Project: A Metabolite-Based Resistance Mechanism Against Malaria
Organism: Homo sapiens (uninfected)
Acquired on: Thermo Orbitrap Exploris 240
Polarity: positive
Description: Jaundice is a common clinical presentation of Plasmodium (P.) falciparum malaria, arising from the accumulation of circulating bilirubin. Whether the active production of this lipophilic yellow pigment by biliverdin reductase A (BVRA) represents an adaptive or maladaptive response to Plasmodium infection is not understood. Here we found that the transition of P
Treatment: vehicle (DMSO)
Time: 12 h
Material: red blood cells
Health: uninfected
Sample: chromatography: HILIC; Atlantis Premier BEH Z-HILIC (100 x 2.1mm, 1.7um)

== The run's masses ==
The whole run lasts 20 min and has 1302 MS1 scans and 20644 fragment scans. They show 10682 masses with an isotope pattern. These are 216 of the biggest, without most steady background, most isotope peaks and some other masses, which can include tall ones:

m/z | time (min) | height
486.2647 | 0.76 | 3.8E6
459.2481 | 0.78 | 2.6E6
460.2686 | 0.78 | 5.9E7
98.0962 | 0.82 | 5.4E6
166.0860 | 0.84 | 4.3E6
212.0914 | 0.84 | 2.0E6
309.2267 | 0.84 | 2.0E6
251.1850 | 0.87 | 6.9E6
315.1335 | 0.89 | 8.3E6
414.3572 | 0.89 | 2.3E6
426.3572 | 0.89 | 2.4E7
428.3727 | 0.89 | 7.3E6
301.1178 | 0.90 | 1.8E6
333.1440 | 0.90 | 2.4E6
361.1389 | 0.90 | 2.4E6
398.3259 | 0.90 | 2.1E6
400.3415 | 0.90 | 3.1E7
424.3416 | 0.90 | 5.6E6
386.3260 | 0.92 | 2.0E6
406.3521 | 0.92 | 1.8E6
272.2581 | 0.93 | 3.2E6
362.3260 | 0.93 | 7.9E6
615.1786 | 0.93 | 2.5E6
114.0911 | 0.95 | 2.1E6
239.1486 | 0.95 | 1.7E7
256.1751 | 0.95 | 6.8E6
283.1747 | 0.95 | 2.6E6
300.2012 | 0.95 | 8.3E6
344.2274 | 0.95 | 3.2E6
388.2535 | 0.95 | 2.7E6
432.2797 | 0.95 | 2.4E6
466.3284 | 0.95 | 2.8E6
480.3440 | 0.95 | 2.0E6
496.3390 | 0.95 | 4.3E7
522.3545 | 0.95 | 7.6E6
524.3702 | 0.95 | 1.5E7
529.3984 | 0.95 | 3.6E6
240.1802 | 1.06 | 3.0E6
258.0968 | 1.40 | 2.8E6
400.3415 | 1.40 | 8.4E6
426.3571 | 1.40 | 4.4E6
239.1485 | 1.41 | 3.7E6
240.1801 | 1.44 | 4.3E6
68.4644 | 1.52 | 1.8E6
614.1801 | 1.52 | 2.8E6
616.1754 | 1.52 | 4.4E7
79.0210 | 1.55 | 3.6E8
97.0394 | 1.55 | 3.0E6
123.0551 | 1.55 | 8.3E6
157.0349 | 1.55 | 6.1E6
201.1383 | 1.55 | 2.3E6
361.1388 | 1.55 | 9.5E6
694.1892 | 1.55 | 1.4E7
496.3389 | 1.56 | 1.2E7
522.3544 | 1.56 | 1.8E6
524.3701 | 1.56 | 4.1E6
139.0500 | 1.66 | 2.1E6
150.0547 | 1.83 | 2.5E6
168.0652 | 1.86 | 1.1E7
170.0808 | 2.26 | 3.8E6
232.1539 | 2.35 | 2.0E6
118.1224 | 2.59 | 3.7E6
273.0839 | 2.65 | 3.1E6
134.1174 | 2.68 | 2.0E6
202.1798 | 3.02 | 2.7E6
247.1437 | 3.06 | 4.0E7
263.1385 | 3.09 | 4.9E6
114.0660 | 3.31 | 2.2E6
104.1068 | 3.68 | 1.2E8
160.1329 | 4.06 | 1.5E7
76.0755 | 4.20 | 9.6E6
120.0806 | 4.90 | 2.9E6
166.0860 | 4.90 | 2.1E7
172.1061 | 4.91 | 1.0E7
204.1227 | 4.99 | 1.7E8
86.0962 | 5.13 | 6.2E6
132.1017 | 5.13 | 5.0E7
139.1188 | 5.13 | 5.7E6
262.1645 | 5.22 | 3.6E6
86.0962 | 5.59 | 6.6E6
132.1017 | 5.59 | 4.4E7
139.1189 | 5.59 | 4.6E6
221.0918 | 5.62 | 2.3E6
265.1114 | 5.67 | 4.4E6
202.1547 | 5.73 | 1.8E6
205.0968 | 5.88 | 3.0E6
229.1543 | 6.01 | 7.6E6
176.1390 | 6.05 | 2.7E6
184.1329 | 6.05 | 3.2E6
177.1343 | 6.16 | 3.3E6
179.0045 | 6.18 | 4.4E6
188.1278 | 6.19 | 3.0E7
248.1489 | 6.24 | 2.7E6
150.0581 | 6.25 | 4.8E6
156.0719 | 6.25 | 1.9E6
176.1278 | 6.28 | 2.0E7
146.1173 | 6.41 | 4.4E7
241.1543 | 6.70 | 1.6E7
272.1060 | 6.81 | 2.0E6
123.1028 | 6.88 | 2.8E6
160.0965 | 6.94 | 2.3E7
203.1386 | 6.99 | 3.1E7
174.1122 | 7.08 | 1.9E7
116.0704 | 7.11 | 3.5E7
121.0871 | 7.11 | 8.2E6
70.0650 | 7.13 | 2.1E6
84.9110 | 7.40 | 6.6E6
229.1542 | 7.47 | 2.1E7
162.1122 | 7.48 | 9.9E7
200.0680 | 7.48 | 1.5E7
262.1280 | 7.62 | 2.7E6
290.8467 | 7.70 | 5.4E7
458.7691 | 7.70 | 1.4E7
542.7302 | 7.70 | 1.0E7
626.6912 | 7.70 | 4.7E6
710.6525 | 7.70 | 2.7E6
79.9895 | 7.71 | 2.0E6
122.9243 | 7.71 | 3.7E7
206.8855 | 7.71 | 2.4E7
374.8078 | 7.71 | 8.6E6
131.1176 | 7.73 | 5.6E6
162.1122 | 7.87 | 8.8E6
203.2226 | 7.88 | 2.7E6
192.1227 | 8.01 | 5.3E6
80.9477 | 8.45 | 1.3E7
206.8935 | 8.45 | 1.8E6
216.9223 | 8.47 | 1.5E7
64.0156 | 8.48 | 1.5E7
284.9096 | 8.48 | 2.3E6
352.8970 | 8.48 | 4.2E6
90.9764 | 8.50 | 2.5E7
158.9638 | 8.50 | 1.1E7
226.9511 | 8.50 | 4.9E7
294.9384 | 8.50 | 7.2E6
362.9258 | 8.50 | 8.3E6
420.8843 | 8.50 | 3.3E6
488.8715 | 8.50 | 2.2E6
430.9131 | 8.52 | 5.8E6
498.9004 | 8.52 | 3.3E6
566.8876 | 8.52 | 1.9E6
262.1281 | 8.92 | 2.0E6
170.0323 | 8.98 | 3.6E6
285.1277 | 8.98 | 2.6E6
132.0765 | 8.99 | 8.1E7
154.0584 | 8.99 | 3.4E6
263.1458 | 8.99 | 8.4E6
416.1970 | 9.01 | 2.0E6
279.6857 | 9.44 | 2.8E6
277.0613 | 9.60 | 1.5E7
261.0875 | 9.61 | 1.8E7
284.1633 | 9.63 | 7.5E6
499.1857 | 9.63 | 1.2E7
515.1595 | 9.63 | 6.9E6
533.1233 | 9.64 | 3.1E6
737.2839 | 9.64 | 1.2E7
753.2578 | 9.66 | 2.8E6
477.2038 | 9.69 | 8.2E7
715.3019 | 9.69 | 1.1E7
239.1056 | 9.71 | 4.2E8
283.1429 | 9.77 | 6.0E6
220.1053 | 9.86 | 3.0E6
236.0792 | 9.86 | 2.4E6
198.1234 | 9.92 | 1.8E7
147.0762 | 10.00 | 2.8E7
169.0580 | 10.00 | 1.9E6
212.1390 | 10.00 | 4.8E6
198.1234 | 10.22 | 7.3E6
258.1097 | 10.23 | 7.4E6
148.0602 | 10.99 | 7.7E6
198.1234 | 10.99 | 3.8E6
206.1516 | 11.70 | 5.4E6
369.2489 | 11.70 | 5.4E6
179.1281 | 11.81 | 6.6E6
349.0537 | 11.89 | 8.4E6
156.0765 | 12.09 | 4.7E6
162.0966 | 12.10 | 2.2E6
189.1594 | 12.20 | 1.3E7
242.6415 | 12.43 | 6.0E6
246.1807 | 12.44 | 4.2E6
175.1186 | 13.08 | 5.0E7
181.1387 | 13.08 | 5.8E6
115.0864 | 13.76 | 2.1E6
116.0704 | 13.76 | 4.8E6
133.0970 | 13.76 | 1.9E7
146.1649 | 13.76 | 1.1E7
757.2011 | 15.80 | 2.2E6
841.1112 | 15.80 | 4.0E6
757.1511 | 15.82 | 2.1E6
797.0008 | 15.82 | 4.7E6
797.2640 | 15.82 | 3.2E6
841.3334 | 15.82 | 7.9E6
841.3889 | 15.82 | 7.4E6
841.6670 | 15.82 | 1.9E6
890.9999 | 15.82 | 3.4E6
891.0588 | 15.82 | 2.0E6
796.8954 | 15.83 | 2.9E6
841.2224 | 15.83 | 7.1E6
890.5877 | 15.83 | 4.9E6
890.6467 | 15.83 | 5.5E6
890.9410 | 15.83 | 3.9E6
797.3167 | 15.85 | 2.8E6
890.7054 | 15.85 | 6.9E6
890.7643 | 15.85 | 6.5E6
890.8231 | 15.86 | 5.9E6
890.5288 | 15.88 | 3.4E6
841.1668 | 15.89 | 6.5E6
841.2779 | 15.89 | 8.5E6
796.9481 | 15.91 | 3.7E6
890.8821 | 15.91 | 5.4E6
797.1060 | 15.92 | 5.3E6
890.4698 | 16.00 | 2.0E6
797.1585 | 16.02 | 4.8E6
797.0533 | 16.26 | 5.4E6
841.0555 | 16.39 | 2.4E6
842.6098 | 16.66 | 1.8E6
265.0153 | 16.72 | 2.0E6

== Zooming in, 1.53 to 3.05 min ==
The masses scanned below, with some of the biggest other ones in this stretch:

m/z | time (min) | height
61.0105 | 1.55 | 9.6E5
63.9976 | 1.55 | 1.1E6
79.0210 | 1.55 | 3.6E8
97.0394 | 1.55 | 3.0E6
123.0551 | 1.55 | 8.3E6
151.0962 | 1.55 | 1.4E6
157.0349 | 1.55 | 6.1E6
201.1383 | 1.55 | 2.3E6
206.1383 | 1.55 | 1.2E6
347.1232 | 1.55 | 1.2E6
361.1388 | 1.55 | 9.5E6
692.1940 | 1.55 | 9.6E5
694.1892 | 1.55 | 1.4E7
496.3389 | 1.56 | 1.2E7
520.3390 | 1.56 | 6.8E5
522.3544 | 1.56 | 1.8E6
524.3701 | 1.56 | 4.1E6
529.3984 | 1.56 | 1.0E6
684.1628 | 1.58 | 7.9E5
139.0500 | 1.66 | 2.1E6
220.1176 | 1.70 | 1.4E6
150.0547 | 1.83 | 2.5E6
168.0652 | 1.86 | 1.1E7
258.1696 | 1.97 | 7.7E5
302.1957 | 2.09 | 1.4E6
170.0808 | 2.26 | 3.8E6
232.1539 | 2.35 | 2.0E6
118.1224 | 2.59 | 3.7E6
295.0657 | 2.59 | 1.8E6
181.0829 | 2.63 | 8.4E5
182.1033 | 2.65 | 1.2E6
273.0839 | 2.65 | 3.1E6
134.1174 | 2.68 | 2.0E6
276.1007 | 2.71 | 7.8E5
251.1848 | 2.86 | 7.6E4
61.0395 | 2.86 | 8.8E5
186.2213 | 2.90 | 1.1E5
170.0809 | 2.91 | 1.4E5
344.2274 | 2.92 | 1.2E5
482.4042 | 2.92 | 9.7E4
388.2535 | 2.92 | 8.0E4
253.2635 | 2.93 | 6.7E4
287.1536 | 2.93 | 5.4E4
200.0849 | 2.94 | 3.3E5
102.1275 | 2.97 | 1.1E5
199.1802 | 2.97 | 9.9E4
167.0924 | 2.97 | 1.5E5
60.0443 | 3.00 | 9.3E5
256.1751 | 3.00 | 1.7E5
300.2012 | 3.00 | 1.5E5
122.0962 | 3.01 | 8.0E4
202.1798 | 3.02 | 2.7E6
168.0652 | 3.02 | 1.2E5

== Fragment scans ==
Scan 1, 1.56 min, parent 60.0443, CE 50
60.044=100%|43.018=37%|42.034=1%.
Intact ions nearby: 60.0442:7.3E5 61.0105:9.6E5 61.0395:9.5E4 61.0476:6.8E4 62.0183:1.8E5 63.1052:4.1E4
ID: Mass differences fit NH3 to 43.018. Ion formula C2H6NO+; adduct and structure open. Possibly formed in the source. (p = 1.00)

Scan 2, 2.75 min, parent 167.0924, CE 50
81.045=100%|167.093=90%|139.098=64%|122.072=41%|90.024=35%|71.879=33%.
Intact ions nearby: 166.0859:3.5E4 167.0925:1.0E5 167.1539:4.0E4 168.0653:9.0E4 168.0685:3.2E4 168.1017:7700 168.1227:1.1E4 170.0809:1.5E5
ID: C7H11N4O+; most likely C7H10N4O as [M+H]+. No structure assigned. (p = 0.92).
Chance of each structure for C7H10N4O [M+H]+: 4-amino-5-formamidomethyl-2-methylpyrimidine, Cc1ncc(CNC=O)c(N)n1 0.41 | Cc1cnc(CNC=O)nc1N (in silico) 0.08 | 3,6-dimethyl-2,4,6,7-tetrahydropyrazolo[3,4-b]pyrazin-5-one, Cc1[nH]nc2c1NC(=O)C(C)N2 0.05 | not listed 0.46

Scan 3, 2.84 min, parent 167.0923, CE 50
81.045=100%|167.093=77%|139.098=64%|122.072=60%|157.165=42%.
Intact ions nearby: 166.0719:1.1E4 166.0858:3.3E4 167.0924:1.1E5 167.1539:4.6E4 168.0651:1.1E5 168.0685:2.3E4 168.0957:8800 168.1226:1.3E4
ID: C7H11N4O+; most likely C7H10N4O as [M+H]+. No structure assigned. (p = 0.91).
Chance of each structure for C7H10N4O [M+H]+: 4-amino-5-formamidomethyl-2-methylpyrimidine, Cc1ncc(CNC=O)c(N)n1 0.42 | not listed 0.58

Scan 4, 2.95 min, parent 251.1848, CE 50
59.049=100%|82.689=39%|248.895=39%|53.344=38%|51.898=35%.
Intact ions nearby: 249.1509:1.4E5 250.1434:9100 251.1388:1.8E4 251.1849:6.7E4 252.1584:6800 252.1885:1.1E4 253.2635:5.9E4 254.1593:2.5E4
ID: Tentative composition C12H27O5+. Some main peaks are unassigned, so the spectrum may be mixed.

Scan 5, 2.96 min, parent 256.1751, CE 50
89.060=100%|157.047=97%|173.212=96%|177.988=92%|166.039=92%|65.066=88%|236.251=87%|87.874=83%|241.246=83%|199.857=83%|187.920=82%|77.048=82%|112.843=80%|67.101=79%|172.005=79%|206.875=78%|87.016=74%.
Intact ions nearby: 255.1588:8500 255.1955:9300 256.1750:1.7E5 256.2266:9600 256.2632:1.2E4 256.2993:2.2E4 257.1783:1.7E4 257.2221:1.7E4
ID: Ion formula C10H26NO6+; adduct and structure open. Another ion of the same compound would help confirm this. Some main peaks are unassigned, so the spectrum may be mixed.

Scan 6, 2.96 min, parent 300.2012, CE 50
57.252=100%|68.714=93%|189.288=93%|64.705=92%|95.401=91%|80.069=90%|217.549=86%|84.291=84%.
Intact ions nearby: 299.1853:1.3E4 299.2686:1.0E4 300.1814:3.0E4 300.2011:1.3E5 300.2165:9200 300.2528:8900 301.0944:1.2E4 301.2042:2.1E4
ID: Ion formula C12H30NO7+; adduct and structure open. This scan alone may not settle the call. Some main peaks are unassigned, so the spectrum may be mixed.

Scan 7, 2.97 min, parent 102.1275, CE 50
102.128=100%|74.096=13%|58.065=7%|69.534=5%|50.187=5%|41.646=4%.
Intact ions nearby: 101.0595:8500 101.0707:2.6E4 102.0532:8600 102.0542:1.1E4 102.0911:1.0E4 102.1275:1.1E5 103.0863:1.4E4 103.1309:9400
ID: Mass differences fit C2H4 to 74.096. C6H16N+; most likely C6H15N as [M+H]+. No structure assigned. (p = 0.91).
Chance of each structure for C6H15N [M+H]+: Triethylamine, CCN(CC)CC 0.45 | not listed 0.55

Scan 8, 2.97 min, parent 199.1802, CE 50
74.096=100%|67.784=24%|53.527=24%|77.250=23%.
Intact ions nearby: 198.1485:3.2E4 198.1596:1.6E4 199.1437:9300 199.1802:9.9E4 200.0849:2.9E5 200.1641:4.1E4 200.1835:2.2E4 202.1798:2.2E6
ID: C11H23N2O+; most likely C11H22N2O as [M+H]+. No structure assigned. This scan alone may not settle the call. (p = 0.84).
Chance of each structure for C11H22N2O [M+H]+: 3-cyclohexyl-1,1-diethylurea, CCN(CC)C(=O)NC1CCCCC1 0.39 | not listed 0.61

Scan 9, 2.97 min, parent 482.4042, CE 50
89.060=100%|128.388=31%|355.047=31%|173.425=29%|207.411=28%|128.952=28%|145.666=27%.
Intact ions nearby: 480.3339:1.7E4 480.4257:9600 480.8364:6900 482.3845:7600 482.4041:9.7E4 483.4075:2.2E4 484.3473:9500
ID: Tentative composition C25H56NO7+. This scan alone may not settle the call. Some main peaks are unassigned, so the spectrum may be mixed.

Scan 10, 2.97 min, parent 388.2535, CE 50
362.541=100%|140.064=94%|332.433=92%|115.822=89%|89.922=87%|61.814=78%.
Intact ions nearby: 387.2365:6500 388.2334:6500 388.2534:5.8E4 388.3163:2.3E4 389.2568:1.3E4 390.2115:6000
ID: Tentative composition C16H38NO9+. This scan alone may not settle the call. Some main peaks are unassigned, so the spectrum may be mixed.

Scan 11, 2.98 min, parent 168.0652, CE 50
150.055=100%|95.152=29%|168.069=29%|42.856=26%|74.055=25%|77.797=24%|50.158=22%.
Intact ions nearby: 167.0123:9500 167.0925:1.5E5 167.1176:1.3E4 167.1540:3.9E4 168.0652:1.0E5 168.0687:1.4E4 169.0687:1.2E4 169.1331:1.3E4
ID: Mass differences fit H2O to 150.055. Ion formula C8H10NO3+; adduct and structure open. This scan alone may not settle the call.

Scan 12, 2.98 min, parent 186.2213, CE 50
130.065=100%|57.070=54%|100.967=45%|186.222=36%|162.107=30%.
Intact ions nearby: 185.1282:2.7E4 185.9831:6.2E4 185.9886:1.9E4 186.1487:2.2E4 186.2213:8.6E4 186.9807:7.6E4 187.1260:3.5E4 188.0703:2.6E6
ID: Tentative composition C12H28N+. Some main peaks are unassigned, so the spectrum may be mixed. The spectrum may be mixed.

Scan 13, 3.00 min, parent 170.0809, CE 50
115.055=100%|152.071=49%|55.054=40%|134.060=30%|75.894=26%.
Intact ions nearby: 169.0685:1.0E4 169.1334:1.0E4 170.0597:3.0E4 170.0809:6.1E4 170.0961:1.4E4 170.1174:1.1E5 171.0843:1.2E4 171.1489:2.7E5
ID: Mass differences fit H2O to 152.071, 2 H2O to 134.060. C8H12NO3+; most likely C8H11NO3 as [M+H]+. No structure assigned. The spectrum may be mixed.

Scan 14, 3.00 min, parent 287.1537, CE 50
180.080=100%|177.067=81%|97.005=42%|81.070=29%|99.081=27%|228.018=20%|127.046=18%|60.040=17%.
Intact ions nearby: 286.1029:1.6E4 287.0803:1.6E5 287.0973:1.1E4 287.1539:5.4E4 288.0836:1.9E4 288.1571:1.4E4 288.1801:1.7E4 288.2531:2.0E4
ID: Small ions: 99.081 C6H11O+, 81.070 C6H9+. No formula scored well. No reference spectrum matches. The spectrum may be mixed.

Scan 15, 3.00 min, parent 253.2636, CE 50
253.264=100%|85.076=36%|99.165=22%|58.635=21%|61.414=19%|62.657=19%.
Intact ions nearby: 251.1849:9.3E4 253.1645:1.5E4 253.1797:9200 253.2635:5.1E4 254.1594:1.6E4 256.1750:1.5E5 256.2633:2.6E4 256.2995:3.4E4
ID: Tentative composition C16H33N2+. This scan alone may not settle the call.

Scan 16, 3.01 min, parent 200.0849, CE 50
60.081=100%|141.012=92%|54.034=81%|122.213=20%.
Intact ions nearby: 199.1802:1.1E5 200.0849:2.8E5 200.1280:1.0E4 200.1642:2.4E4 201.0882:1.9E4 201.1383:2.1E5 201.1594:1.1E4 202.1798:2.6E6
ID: Mass differences fit C3H9N to 141.012. Tentative composition C8H14N3OS+. (p = 0.89)

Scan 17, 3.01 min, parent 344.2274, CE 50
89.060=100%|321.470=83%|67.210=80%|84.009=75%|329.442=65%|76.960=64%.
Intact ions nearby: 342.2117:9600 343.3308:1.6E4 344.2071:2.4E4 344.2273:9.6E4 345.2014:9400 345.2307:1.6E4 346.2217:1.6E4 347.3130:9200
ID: [M+NH4]+ of C14H30O8; best candidate, uncertain: heptaethylene glycol, OCCOCCOCCOCCOCCOCCOCCO. Some main peaks are unassigned, so the spectrum may be mixed.

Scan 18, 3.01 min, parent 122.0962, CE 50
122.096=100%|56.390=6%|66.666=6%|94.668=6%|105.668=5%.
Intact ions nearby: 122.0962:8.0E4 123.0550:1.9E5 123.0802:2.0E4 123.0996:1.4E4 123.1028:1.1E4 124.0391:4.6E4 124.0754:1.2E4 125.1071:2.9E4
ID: Tentative composition C8H12N+. Another ion of the same compound would help confirm this.

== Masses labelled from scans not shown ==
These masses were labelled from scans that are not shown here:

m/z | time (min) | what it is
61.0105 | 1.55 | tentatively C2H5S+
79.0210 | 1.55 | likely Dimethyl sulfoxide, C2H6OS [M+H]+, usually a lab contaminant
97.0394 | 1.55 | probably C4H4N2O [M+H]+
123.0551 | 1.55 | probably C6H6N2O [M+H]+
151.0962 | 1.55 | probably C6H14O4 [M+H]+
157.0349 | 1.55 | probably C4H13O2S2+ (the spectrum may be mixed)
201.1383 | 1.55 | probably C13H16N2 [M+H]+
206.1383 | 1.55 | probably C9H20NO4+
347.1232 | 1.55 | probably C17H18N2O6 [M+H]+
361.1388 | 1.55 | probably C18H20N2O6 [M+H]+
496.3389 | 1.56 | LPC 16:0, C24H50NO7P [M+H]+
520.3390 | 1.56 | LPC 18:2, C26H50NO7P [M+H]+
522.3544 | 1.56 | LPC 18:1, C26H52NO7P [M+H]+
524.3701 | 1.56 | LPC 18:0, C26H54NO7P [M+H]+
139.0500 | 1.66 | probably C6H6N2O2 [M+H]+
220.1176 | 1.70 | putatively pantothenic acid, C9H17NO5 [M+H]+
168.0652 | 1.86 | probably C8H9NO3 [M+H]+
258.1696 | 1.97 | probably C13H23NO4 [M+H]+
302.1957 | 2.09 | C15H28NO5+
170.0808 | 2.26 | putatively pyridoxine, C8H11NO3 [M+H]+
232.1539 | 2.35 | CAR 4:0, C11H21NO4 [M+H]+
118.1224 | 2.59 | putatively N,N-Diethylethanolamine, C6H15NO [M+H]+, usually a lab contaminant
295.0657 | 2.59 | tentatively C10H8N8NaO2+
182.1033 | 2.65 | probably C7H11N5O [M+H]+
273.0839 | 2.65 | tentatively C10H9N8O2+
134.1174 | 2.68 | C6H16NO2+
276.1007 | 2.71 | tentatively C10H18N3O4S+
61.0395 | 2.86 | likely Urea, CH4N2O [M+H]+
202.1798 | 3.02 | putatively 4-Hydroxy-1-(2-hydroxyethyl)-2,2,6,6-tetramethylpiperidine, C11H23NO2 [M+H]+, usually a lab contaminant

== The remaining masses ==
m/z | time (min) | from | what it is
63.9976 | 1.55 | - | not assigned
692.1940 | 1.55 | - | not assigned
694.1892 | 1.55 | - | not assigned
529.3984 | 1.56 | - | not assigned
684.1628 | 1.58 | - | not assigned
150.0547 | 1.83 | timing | probably [M+H-H2O]+ of the molecule that gives 168.0652 (C8H9NO3)
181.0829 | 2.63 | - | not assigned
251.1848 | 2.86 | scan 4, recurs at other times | tentatively C12H27O5+ (the spectrum may be mixed) (perhaps background, or a peak's tail)
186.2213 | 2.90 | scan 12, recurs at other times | tentatively C12H28N+ (the spectrum may be mixed) (perhaps background, or a peak's tail)
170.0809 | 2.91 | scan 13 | probably C8H11NO3 [M+H]+ (the spectrum may be mixed)
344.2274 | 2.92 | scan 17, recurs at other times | tentatively heptaethylene glycol, C14H30O8 [M+NH4]+ (the spectrum may be mixed), usually a lab contaminant (perhaps background, or a peak's tail)
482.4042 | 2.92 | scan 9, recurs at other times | tentatively C25H56NO7+ (the spectrum may be mixed) (perhaps background, or a peak's tail)
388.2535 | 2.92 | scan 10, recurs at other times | tentatively C16H38NO9+ (the spectrum may be mixed) (perhaps background, or a peak's tail)
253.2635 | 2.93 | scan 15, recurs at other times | tentatively C16H33N2+ (perhaps background, or a peak's tail)
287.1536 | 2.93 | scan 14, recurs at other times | not assigned (perhaps background, or a peak's tail)
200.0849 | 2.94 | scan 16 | tentatively C8H14N3OS+
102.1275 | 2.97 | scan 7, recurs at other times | probably C6H15N [M+H]+ (perhaps background, or a peak's tail)
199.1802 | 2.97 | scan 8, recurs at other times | probably C11H22N2O [M+H]+ (perhaps background, or a peak's tail)
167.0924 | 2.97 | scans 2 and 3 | probably C7H10N4O [M+H]+
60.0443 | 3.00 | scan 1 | C2H6NO+
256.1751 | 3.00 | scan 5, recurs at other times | probably C10H26NO6+ (the spectrum may be mixed) (perhaps background, or a peak's tail)
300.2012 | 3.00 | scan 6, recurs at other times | probably C12H30NO7+ (the spectrum may be mixed) (perhaps background, or a peak's tail)
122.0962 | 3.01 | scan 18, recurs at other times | tentatively C8H12N+ (perhaps background, or a peak's tail)
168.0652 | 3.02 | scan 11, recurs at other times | probably C8H10NO3+ (perhaps background, or a peak's tail)

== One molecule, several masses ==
- At 1.86 min, 2 masses probably come from one molecule, C8H9NO3: 168.0652 [M+H]+ and 150.0547 [M+H-H2O]+.